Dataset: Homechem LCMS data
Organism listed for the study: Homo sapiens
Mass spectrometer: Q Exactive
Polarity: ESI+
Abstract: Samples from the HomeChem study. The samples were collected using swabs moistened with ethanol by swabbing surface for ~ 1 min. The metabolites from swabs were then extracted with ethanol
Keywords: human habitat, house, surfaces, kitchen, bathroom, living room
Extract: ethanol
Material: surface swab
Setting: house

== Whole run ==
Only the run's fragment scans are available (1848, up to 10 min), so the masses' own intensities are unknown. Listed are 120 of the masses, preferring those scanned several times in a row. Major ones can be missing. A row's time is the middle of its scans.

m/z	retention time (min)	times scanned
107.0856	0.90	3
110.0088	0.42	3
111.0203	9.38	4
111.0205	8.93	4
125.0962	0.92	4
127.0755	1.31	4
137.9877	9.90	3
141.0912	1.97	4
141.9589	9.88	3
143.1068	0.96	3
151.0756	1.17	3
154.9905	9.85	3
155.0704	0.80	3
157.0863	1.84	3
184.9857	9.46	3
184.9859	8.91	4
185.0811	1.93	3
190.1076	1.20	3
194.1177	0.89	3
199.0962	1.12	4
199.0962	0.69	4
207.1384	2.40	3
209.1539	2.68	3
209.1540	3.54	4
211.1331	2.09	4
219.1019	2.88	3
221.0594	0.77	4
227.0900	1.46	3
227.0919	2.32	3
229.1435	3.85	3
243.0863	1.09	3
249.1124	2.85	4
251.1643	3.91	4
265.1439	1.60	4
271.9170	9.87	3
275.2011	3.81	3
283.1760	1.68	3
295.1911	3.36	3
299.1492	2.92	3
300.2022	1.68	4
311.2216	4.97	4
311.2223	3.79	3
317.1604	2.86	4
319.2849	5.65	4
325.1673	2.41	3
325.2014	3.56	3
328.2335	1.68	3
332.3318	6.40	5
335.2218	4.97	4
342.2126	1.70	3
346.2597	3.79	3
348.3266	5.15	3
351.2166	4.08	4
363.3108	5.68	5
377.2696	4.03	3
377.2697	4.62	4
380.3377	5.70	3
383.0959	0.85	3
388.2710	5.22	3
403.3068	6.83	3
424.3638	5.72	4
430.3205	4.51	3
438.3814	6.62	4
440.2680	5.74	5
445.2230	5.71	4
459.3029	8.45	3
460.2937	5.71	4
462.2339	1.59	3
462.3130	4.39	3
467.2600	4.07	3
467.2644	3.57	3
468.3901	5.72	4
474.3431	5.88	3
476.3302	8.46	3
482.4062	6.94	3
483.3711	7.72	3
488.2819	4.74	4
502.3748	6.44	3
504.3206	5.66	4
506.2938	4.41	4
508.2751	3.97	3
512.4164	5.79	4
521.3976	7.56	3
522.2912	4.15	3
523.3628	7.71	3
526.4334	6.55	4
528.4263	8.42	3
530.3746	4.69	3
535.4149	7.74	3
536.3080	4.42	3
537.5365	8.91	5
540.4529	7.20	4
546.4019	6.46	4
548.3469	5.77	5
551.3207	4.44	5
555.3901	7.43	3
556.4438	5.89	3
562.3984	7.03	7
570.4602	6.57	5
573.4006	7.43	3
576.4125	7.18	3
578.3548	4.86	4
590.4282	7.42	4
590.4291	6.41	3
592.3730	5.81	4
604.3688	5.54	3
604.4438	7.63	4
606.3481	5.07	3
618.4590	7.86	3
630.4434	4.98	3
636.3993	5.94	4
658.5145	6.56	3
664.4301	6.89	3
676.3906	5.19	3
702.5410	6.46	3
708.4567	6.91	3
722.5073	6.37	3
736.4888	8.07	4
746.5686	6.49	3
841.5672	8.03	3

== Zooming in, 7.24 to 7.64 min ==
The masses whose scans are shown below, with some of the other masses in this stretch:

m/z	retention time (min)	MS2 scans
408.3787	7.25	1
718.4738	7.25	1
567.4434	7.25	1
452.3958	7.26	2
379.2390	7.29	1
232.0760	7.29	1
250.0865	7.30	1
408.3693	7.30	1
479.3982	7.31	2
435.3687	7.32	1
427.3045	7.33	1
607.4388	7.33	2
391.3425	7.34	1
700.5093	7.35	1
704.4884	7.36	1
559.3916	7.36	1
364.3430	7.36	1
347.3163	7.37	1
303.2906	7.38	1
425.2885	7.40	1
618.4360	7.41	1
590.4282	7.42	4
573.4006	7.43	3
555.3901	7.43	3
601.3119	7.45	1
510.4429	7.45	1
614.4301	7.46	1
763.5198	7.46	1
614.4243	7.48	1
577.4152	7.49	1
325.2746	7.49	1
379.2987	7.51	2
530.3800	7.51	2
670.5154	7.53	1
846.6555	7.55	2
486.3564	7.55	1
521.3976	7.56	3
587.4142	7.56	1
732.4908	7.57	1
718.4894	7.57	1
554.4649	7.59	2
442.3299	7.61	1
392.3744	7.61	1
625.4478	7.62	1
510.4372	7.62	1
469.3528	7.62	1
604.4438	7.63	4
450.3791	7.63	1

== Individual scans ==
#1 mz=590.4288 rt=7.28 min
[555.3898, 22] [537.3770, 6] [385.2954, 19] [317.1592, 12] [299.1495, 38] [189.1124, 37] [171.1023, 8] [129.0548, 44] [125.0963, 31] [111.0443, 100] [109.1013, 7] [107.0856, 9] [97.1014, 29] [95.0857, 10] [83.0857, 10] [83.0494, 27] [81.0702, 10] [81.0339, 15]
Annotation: Ion C31H60NO9+, likely [M+NH4]+ of C31H56O9; structure open.
Assigned peaks:
  555.3898: C31H55O8+ (H2O + NH3 lost)
  537.3770: C31H53O7+ (2 H2O + NH3 lost)
  385.2954: C22H41O5+
  317.1592: C15H25O7+
  299.1495: C15H23O6+
  189.1124: C9H17O4+
  171.1023: C9H15O3+
  129.0548: C6H9O3+
  125.0963: C8H13O+
  111.0443: C6H7O2+
  109.1013: C8H13+
  107.0856: C8H11+
  97.1014: C7H13+
  95.0857: C7H11+
  83.0857: C6H11+
  83.0494: C5H7O+
  81.0702: C6H9+
  81.0339: C5H5O+

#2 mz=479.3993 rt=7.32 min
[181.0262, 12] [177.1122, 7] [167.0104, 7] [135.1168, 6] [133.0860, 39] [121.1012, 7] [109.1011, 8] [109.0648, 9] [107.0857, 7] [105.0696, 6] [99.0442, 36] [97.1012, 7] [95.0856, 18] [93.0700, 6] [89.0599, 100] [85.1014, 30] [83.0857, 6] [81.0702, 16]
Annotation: Small ions: 135.1168 C10H15+, 133.0860 C6H13O3+, 121.1012 C9H13+, 109.1011 C8H13+, 109.0648 C7H9O+, 107.0857 C8H11+, 105.0696 C8H9+, 99.0442 C5H7O2+, 97.1012 C7H13+, 95.0856 C7H11+, 93.0700 C7H9+, 89.0599 C4H9O2+, 85.1014 C6H13+, 83.0857 C6H11+, 81.0702 C6H9+.

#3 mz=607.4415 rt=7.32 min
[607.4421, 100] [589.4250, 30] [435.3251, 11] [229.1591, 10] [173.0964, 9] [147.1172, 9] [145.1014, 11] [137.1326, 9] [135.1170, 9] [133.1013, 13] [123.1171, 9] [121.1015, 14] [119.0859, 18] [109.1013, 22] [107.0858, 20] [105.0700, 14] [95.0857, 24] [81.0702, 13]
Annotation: Small ions: 147.1172 C11H15+, 145.1014 C11H13+, 137.1326 C10H17+, 135.1170 C10H15+, 133.1013 C10H13+, 123.1171 C9H15+, 121.1015 C9H13+, 119.0859 C9H11+, 109.1013 C8H13+, 107.0858 C8H11+, 105.0700 C8H9+, 95.0857 C7H11+, 81.0702 C6H9+.

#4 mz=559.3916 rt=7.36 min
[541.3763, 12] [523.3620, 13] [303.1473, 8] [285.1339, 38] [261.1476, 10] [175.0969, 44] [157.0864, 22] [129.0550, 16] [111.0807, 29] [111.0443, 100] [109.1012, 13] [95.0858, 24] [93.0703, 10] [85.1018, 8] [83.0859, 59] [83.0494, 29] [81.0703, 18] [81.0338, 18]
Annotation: Small ions: 157.0864 C8H13O3+, 129.0550 C6H9O3+, 111.0807 C7H11O+, 111.0443 C6H7O2+, 109.1012 C8H13+, 95.0858 C7H11+, 93.0703 C7H9+, 85.1018 C6H13+, 83.0859 C6H11+, 83.0494 C5H7O+, 81.0703 C6H9+, 81.0338 C5H5O+.

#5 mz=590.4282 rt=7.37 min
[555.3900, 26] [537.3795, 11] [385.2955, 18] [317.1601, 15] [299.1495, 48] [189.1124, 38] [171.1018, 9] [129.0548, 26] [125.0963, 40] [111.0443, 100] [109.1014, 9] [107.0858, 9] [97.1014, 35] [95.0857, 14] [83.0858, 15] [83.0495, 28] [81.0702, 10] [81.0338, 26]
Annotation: Ion C31H60NO9+, likely [M+NH4]+ of C31H56O9; structure open.
Assigned peaks:
  555.3900: C31H55O8+ (H2O + NH3 lost)
  537.3795: C31H53O7+ (2 H2O + NH3 lost)
  385.2955: C22H41O5+
  317.1601: C15H25O7+
  299.1495: C15H23O6+
  189.1124: C9H17O4+
  171.1018: C9H15O3+
  129.0548: C6H9O3+
  125.0963: C8H13O+
  111.0443: C6H7O2+
  109.1014: C8H13+
  107.0858: C8H11+
  97.1014: C7H13+
  95.0857: C7H11+
  83.0858: C6H11+
  83.0495: C5H7O+
  81.0702: C6H9+
  81.0338: C5H5O+

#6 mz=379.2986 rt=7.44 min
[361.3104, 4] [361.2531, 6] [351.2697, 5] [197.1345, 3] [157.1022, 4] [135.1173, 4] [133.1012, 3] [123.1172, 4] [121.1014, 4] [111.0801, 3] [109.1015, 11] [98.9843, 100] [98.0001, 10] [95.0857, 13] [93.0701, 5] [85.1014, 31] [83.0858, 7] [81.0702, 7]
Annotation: Best ion formula, uncertain: C20H44O4P+. Likely class: Organic phosphoric acids and derivatives. A better scan would help confirm this.
Chance of each structure for C20H43O4P [M+H]+:
  didecyl hydrogen phosphate, CCCCCCCCCCOP(=O)(O)OCCCCCCCCCC, p=0.11
  icosyl dihydrogen phosphate, CCCCCCCCCCCCCCCCCCCCOP(=O)(O)O, p=0.04
  bis(3,7-dimethyloctyl) hydrogen phosphate, CC(C)CCCC(C)CCOP(=O)(O)OCCC(C)CCCC(C)C, p=0.04
  butan-2-yl hexadecyl hydrogen phosphate, CCCCCCCCCCCCCCCCOP(=O)(O)OC(C)CC, p=0.03
  tert-butyl hexadecyl hydrogen phosphate, CCCCCCCCCCCCCCCCOP(=O)(O)OC(C)(C)C, p=0.03
  none of these, p=0.75
Assigned peaks:
  123.1172: C9H15+
  109.1015: C8H13+
  98.9843: H4O4P+
  95.0857: C7H11+
  93.0701: C7H9+
  85.1014: C6H13+
  83.0858: C6H11+
  81.0702: C6H9+

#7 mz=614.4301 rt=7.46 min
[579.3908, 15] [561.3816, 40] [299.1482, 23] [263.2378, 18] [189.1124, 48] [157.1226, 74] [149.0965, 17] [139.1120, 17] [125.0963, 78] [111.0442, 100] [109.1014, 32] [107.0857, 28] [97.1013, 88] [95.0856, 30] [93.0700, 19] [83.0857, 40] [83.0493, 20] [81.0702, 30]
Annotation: Small ions: 157.1226 C9H17O2+, 149.0965 C10H13O+, 139.1120 C9H15O+, 125.0963 C8H13O+, 111.0442 C6H7O2+, 109.1014 C8H13+, 107.0857 C8H11+, 97.1013 C7H13+, 95.0856 C7H11+, 93.0700 C7H9+, 83.0857 C6H11+, 83.0493 C5H7O+, 81.0702 C6H9+. Ranked ion formulas (unconfirmed): C33H60NO9+ 0.14.

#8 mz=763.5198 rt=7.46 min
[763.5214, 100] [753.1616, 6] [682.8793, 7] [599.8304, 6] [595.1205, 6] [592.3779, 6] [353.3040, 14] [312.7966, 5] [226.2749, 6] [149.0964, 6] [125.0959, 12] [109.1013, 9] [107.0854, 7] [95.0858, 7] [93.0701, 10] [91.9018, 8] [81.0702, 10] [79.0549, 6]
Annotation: Ion C38H76NaO13+, likely [M+Na]+ of C38H76O13; structure open. Another ion of the same compound would help confirm this.
Assigned peaks:
  763.5214: C38H76NaO13+ precursor
  149.0964: C10H13O+
  125.0959: C8H13O+
  109.1013: C8H13+
  107.0854: C8H11+
  95.0858: C7H11+
  93.0701: C7H9+
  81.0702: C6H9+
  79.0549: C6H7+

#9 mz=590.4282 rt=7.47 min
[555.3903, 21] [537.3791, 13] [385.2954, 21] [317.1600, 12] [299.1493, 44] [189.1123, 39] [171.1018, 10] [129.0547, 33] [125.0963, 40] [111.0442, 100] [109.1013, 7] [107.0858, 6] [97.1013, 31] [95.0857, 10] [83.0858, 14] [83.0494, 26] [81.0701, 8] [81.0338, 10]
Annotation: Ion C31H60NO9+, likely [M+NH4]+ of C31H56O9; structure open.
Assigned peaks:
  555.3903: C31H55O8+ (H2O + NH3 lost)
  537.3791: C31H53O7+ (2 H2O + NH3 lost)
  385.2954: C22H41O5+
  317.1600: C15H25O7+
  299.1493: C15H23O6+
  189.1123: C9H17O4+
  171.1018: C9H15O3+
  129.0547: C6H9O3+
  125.0963: C8H13O+
  111.0442: C6H7O2+
  109.1013: C8H13+
  107.0858: C8H11+
  97.1013: C7H13+
  95.0857: C7H11+
  83.0858: C6H11+
  83.0494: C5H7O+
  81.0701: C6H9+
  81.0338: C5H5O+

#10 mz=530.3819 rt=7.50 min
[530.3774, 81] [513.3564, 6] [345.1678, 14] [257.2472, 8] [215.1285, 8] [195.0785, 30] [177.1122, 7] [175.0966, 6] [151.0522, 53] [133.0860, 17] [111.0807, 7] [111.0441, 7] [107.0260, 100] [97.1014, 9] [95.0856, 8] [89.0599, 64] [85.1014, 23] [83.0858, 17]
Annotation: Small ions: 133.0860 C6H13O3+, 111.0807 C7H11O+, 111.0441 C6H7O2+, 97.1014 C7H13+, 95.0856 C7H11+, 89.0599 C4H9O2+, 85.1014 C6H13+, 83.0858 C6H11+. Ranked ion formulas (unconfirmed): C25H57NO8P+ 0.11.

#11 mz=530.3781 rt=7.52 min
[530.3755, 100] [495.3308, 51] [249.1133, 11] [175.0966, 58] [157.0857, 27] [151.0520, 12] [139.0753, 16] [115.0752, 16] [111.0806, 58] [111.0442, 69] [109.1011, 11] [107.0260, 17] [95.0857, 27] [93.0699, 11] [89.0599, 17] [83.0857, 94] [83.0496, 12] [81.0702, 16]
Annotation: Small ions: 111.0806 C7H11O+, 111.0442 C6H7O2+, 109.1011 C8H13+, 95.0857 C7H11+, 93.0699 C7H9+, 89.0599 C4H9O2+, 83.0857 C6H11+, 83.0496 C5H7O+, 81.0702 C6H9+.

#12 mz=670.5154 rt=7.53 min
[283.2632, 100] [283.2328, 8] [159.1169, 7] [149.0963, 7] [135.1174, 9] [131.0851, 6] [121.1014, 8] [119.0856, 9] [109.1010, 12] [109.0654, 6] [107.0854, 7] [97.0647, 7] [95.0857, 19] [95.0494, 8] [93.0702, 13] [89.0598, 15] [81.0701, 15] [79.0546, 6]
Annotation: [M+NH4]+ of C34H68O11; a weak lead is CCCCCCCCCCCCCCCC(=O)OCCOCCOCCOCCOCCOCCOCCOCCOCCO or something close to it.
Chance of each structure for C34H68O11 [M+NH4]+:
  CCCCCCCCCCCCCCCC(=O)OCCOCCOCCOCCOCCOCCOCCOCCOCCO, p=0.42
  none of these, p=0.58
Assigned peaks:
  283.2632: C18H35O2+
  159.1169: C12H15+
  149.0963: C10H13O+
  135.1174: C10H15+
  131.0851: C10H11+
  121.1014: C9H13+
  119.0856: C9H11+
  109.1010: C8H13+
  109.0654: C7H9O+
  107.0854: C8H11+
  97.0647: C6H9O+
  95.0857: C7H11+
  95.0494: C6H7O+
  93.0702: C7H9+
  89.0598: C4H9O2+
  81.0701: C6H9+
  79.0546: C6H7+

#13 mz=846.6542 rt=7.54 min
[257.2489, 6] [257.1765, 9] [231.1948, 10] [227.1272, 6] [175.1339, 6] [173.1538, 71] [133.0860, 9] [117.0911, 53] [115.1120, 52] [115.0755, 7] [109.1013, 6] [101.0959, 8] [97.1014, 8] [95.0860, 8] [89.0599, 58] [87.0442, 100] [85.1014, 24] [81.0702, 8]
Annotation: Ion C43H92NO14+, likely [M+NH4]+ of C43H88O14; structure open. Likely class: Organooxygen compounds.
Chance of each structure for C43H88O14 [M+NH4]+:
  CCCCOC(C)COC(C)COC(C)COC(C)COC(C)COC(C)COC(C)COC(C)COC(C)COC(C)COC(C)COC(C)COC(C)CO, p=0.05
  CCCCOCC(C)OCC(C)OCC(C)OCC(C)OCC(C)OCC(C)OCC(C)OCC(C)OCC(C)OCC(C)OCC(C)OCC(C)OCC(C)O (in silico), p=0.04
  CCCCOCCCOCCCOCCCOCCCOCCCOCCCOCCCOCCCOCCCOCCCOCCCOCCCOCCCO, p=0.03
  none of these, p=0.88
Assigned peaks:
  257.2489: C16H33O2+
  231.1948: C13H27O3+
  227.1272: C12H19O4+
  175.1339: C9H19O3+
  173.1538: C10H21O2+
  133.0860: C6H13O3+
  117.0911: C6H13O2+
  115.1120: C7H15O+
  115.0755: C6H11O2+
  109.1013: C8H13+
  101.0959: C6H13O+
  97.1014: C7H13+
  95.0860: C7H11+
  89.0599: C4H9O2+
  87.0442: C4H7O2+
  85.1014: C6H13+
  81.0702: C6H9+

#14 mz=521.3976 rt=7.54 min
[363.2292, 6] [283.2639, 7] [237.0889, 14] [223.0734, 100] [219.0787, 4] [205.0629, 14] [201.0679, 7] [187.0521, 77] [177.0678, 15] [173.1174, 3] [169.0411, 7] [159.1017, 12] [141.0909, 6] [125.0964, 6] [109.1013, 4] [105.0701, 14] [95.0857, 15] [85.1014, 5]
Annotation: Small ions: 159.1017 C8H15O3+, 125.0964 C8H13O+, 105.0701 C8H9+, 95.0857 C7H11+. Ranked ion formulas (unconfirmed): C28H58O6P+ 0.37.

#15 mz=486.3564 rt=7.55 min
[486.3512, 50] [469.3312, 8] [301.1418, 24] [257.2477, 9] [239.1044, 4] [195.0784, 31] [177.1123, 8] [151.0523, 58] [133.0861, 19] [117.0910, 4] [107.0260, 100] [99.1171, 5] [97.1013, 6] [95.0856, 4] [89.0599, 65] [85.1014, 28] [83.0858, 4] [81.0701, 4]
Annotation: Small ions: 133.0861 C6H13O3+, 97.1013 C7H13+, 89.0599 C4H9O2+, 85.1014 C6H13+. Ranked ion formulas (unconfirmed): C23H53NO7P+ 0.11.

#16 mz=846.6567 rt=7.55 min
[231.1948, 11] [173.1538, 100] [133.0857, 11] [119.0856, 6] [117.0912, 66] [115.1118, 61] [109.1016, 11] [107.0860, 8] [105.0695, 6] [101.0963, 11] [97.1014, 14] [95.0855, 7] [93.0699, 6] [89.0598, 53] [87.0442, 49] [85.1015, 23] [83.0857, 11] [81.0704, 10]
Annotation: Ion C43H92NO14+, likely [M+NH4]+ of C43H88O14; structure open. Likely class: Organooxygen compounds.
Chance of each structure for C43H88O14 [M+NH4]+:
  CCCCOC(C)COC(C)COC(C)COC(C)COC(C)COC(C)COC(C)COC(C)COC(C)COC(C)COC(C)COC(C)COC(C)CO, p=0.05
  CCCCOCC(C)OCC(C)OCC(C)OCC(C)OCC(C)OCC(C)OCC(C)OCC(C)OCC(C)OCC(C)OCC(C)OCC(C)OCC(C)O (in silico), p=0.04
  CCCCOCCCOCCCOCCCOCCCOCCCOCCCOCCCOCCCOCCCOCCCOCCCOCCCOCCCO, p=0.03
  none of these, p=0.88
Assigned peaks:
  231.1948: C13H27O3+
  173.1538: C10H21O2+
  133.0857: C6H13O3+
  119.0856: C9H11+
  117.0912: C6H13O2+
  115.1118: C7H15O+
  109.1016: C8H13+
  107.0860: C8H11+
  105.0695: C8H9+
  101.0963: C6H13O+
  97.1014: C7H13+
  95.0855: C7H11+
  93.0699: C7H9+
  89.0598: C4H9O2+
  87.0442: C4H7O2+
  85.1015: C6H13+
  83.0857: C6H11+
  81.0704: C6H9+

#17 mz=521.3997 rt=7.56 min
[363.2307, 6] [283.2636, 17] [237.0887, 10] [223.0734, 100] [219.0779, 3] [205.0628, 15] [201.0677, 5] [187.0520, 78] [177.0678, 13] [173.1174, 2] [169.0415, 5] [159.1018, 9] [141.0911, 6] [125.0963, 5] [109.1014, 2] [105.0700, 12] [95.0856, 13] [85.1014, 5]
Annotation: Small ions: 159.1018 C8H15O3+, 141.0911 C8H13O2+, 105.0700 C8H9+, 95.0856 C7H11+, 85.1014 C6H13+.

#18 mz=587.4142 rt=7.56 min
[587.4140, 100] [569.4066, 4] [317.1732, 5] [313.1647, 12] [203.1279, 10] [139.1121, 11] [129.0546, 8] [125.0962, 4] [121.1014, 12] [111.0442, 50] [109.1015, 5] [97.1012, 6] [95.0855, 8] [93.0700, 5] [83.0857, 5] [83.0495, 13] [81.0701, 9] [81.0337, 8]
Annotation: Ion C32H59O9+, likely [M+H]+ of C32H58O9; structure open.
Assigned peaks:
  587.4140: C32H59O9+ precursor
  569.4066: C32H57O8+ (H2O lost)
  313.1647: C16H25O6+
  203.1279: C10H19O4+
  139.1121: C9H15O+
  129.0546: C6H9O3+
  125.0962: C8H13O+
  121.1014: C9H13+
  111.0442: C6H7O2+
  109.1015: C8H13+
  97.1012: C7H13+
  95.0855: C7H11+
  93.0700: C7H9+
  83.0857: C6H11+
  83.0495: C5H7O+
  81.0701: C6H9+
  81.0337: C5H5O+

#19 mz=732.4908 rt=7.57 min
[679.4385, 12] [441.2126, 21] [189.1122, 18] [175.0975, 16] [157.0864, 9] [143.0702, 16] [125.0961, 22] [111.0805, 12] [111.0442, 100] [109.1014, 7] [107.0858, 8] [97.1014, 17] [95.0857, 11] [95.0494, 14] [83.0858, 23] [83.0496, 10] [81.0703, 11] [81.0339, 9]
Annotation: Ion C38H70NO12+, likely [M+NH4]+ of C38H66O12; structure open.
Assigned peaks:
  189.1122: C9H17O4+
  175.0975: C8H15O4+
  157.0864: C8H13O3+
  143.0702: C7H11O3+
  125.0961: C8H13O+
  111.0805: C7H11O+
  111.0442: C6H7O2+
  109.1014: C8H13+
  107.0858: C8H11+
  97.1014: C7H13+
  95.0857: C7H11+
  95.0494: C6H7O+
  83.0858: C6H11+
  83.0496: C5H7O+
  81.0703: C6H9+
  81.0339: C5H5O+

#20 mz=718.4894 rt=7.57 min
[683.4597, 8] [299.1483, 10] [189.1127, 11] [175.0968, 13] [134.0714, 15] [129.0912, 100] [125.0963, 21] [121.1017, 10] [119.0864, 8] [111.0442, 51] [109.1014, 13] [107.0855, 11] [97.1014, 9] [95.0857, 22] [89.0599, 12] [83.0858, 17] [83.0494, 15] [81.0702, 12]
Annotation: Ranked ion formulas (unconfirmed): C41H68NO9+ 0.76. If right, neutral C41H67NO9, [M+H]+. Assuming C41H68NO9+: fragments: 299.1483 C15H23O6+, 189.1127 C9H17O4+, 175.0968 C8H15O4+, 129.0912 C7H13O2+, 125.0963 C8H13O+, 121.1017 C9H13+, 119.0864 C9H11+, 111.0442 C6H7O2+, 109.1014 C8H13+, 107.0855 C8H11+, 97.1014 C7H13+, 95.0857 C7H11+, 83.0858 C6H11+, 83.0494 C5H7O+, 81.0702 C6H9+.

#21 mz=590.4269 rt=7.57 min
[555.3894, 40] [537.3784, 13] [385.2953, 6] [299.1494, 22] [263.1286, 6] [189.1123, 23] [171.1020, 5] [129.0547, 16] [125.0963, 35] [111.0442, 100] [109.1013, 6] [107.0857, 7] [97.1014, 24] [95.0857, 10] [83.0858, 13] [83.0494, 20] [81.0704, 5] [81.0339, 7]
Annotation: Ion C31H60NO9+, likely [M+NH4]+ of C31H56O9; structure open.
Assigned peaks:
  555.3894: C31H55O8+ (H2O + NH3 lost)
  537.3784: C31H53O7+ (2 H2O + NH3 lost)
  385.2953: C22H41O5+
  299.1494: C15H23O6+
  263.1286: C15H19O4+
  189.1123: C9H17O4+
  171.1020: C9H15O3+
  129.0547: C6H9O3+
  125.0963: C8H13O+
  111.0442: C6H7O2+
  109.1013: C8H13+
  107.0857: C8H11+
  97.1014: C7H13+
  95.0857: C7H11+
  83.0858: C6H11+
  83.0494: C5H7O+
  81.0704: C6H9+
  81.0339: C5H5O+

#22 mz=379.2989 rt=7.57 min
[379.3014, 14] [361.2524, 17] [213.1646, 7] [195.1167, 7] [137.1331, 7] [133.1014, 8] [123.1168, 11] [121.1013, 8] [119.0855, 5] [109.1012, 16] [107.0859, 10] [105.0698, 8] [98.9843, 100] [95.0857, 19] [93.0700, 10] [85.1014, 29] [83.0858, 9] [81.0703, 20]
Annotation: Best ion formula, uncertain: C20H44O4P+. A better scan would help confirm this.
Chance of each structure for C20H43O4P [M+H]+:
  didecyl hydrogen phosphate, CCCCCCCCCCOP(=O)(O)OCCCCCCCCCC, p=0.11
  none of these, p=0.89
Assigned peaks:
  379.3014: C20H44O4P+ precursor
  137.1331: C10H17+
  133.1014: C10H13+
  123.1168: C9H15+
  121.1013: C9H13+
  119.0855: C9H11+
  109.1012: C8H13+
  107.0859: C8H11+
  105.0698: C8H9+
  98.9843: H4O4P+
  95.0857: C7H11+
  93.0700: C7H9+
  85.1014: C6H13+
  83.0858: C6H11+
  81.0703: C6H9+

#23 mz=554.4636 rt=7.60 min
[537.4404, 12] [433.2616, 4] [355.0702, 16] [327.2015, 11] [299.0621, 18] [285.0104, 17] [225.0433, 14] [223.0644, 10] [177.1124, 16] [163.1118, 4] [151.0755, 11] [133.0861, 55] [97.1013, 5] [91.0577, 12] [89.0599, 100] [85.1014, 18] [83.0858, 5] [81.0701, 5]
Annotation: [M+NH4]+ of C29H60O8; a weak lead is CCCCCCCCCCCCCCCOCCOCCOCCOCCOCCOCCOCCO or something close to it. Likely class: Organooxygen compounds.
Chance of each structure for C29H60O8 [M+NH4]+:
  CCCCCCCCCCCCCCCOCCOCCOCCOCCOCCOCCOCCO, p=0.42
  none of these, p=0.58
Assigned peaks:
  327.2015: C14H31O8+
  163.1118: C11H15O+
  151.0755: C9H11O2+
  97.1013: C7H13+
  85.1014: C6H13+
  83.0858: C6H11+
  81.0701: C6H9+

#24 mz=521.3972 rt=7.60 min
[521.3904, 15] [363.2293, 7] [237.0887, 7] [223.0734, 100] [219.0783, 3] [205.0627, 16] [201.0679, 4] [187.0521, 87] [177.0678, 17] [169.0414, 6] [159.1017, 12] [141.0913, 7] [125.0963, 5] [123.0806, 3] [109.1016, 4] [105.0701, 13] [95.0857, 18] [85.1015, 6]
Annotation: Ranked ion formulas (unconfirmed): C28H58O6P+ 0.82. If right, neutral C28H57O6P, [M+H]+. Assuming C28H58O6P+: peaks explained: 363.2293 C18H36O5P+, 237.0887 C9H18O5P+, 223.0734 C8H16O5P+, 205.0627 C8H14O4P+, 201.0679 C9H14O3P+, 187.0521 C8H12O3P+, 177.0678 C7H14O3P+, 159.1017 C8H15O3+, 141.0913 C8H13O2+, 125.0963 C8H13O+, 105.0701 C8H9+, 95.0857 C7H11+, 85.1015 C6H13+.

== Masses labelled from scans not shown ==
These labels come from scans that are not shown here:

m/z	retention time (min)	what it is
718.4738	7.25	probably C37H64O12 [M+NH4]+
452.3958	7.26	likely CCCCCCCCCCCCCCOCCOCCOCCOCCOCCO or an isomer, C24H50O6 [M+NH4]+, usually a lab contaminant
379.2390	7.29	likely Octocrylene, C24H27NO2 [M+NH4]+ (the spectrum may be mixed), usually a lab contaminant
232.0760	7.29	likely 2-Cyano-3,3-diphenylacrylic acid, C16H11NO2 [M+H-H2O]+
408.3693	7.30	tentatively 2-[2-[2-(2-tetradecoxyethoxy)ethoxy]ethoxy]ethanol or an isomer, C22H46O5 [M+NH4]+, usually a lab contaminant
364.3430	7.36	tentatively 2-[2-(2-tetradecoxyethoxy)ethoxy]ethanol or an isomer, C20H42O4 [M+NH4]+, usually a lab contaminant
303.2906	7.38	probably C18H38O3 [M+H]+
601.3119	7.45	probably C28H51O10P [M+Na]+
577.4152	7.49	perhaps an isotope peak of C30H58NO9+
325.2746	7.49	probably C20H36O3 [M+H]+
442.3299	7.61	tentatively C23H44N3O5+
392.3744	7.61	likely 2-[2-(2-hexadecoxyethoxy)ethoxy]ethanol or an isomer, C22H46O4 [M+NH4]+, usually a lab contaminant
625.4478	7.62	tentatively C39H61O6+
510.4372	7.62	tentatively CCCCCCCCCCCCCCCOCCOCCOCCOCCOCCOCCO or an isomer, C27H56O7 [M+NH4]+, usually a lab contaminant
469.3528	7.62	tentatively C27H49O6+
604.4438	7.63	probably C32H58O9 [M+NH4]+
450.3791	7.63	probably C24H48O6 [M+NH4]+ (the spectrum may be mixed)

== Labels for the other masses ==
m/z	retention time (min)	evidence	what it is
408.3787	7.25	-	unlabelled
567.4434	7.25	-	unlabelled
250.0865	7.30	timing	probably [M+H]+ of the molecule that gives 232.0760 (likely 2-Cyano-3,3-diphenylacrylic acid)
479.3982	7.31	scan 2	unlabelled
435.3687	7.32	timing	probably [M+H]+ of the molecule that gives 452.3958 (likely CCCCCCCCCCCCCCOCCOCCOCCOCCOCCO or an isomer), usually a lab contaminant
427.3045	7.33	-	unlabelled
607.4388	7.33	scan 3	unlabelled
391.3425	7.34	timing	probably [M+H]+ of the molecule that gives 408.3693 (C22H46O5), usually a lab contaminant
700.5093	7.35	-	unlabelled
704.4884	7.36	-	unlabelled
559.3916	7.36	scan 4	unlabelled
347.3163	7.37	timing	probably [M+H]+ of the molecule that gives 364.3430 (tentatively 2-[2-(2-tetradecoxyethoxy)ethoxy]ethanol or an isomer), usually a lab contaminant
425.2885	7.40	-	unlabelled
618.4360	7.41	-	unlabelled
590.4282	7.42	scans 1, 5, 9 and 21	probably C31H56O9 [M+NH4]+
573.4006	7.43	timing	probably [M+H]+ of the molecule that gives 590.4282 (C31H56O9)
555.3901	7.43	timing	probably [M+H-H2O]+ of the molecule that gives 590.4282 (C31H56O9)
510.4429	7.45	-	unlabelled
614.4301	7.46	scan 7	unlabelled
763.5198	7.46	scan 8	probably C38H76O13 [M+Na]+
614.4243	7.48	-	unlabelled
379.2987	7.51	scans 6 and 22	tentatively C20H44O4P+
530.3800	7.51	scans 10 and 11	unlabelled
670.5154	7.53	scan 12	tentatively CCCCCCCCCCCCCCCC(=O)OCCOCCOCCOCCOCCOCCOCCOCCOCCO or an isomer, C34H68O11 [M+NH4]+, usually a lab contaminant
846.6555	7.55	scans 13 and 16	probably C43H88O14 [M+NH4]+
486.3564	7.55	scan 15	unlabelled
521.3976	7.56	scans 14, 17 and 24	unlabelled
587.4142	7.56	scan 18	probably C32H58O9 [M+H]+
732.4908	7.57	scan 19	probably C38H66O12 [M+NH4]+
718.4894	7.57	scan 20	unlabelled
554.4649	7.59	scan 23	tentatively CCCCCCCCCCCCCCCOCCOCCOCCOCCOCCOCCOCCO or an isomer, C29H60O8 [M+NH4]+, usually a lab contaminant

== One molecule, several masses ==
- At 7.26 min, 2 masses probably come from one molecule, likely CCCCCCCCCCCCCCOCCOCCOCCOCCOCCO or an isomer (C24H50O6), usually a lab contaminant: 452.3958 [M+NH4]+ and 435.3687 [M+H]+.
- At 7.29 min, 2 masses probably come from one molecule, likely 2-Cyano-3,3-diphenylacrylic acid (C16H11NO2): 232.0760 [M+H-H2O]+ and 250.0865 [M+H]+.
- At 7.30 min, 2 masses probably come from one molecule, tentatively 2-[2-[2-(2-tetradecoxyethoxy)ethoxy]ethoxy]ethanol or an isomer (C22H46O5), usually a lab contaminant: 408.3693 [M+NH4]+ and 391.3425 [M+H]+.
- At 7.36 min, 2 masses probably come from one molecule, tentatively 2-[2-(2-tetradecoxyethoxy)ethoxy]ethanol or an isomer (C20H42O4), usually a lab contaminant: 364.3430 [M+NH4]+ and 347.3163 [M+H]+.
- At 7.42 min, 3 masses probably come from one molecule, C31H56O9: 590.4282 [M+NH4]+, 573.4006 [M+H]+ and 555.3901 [M+H-H2O]+.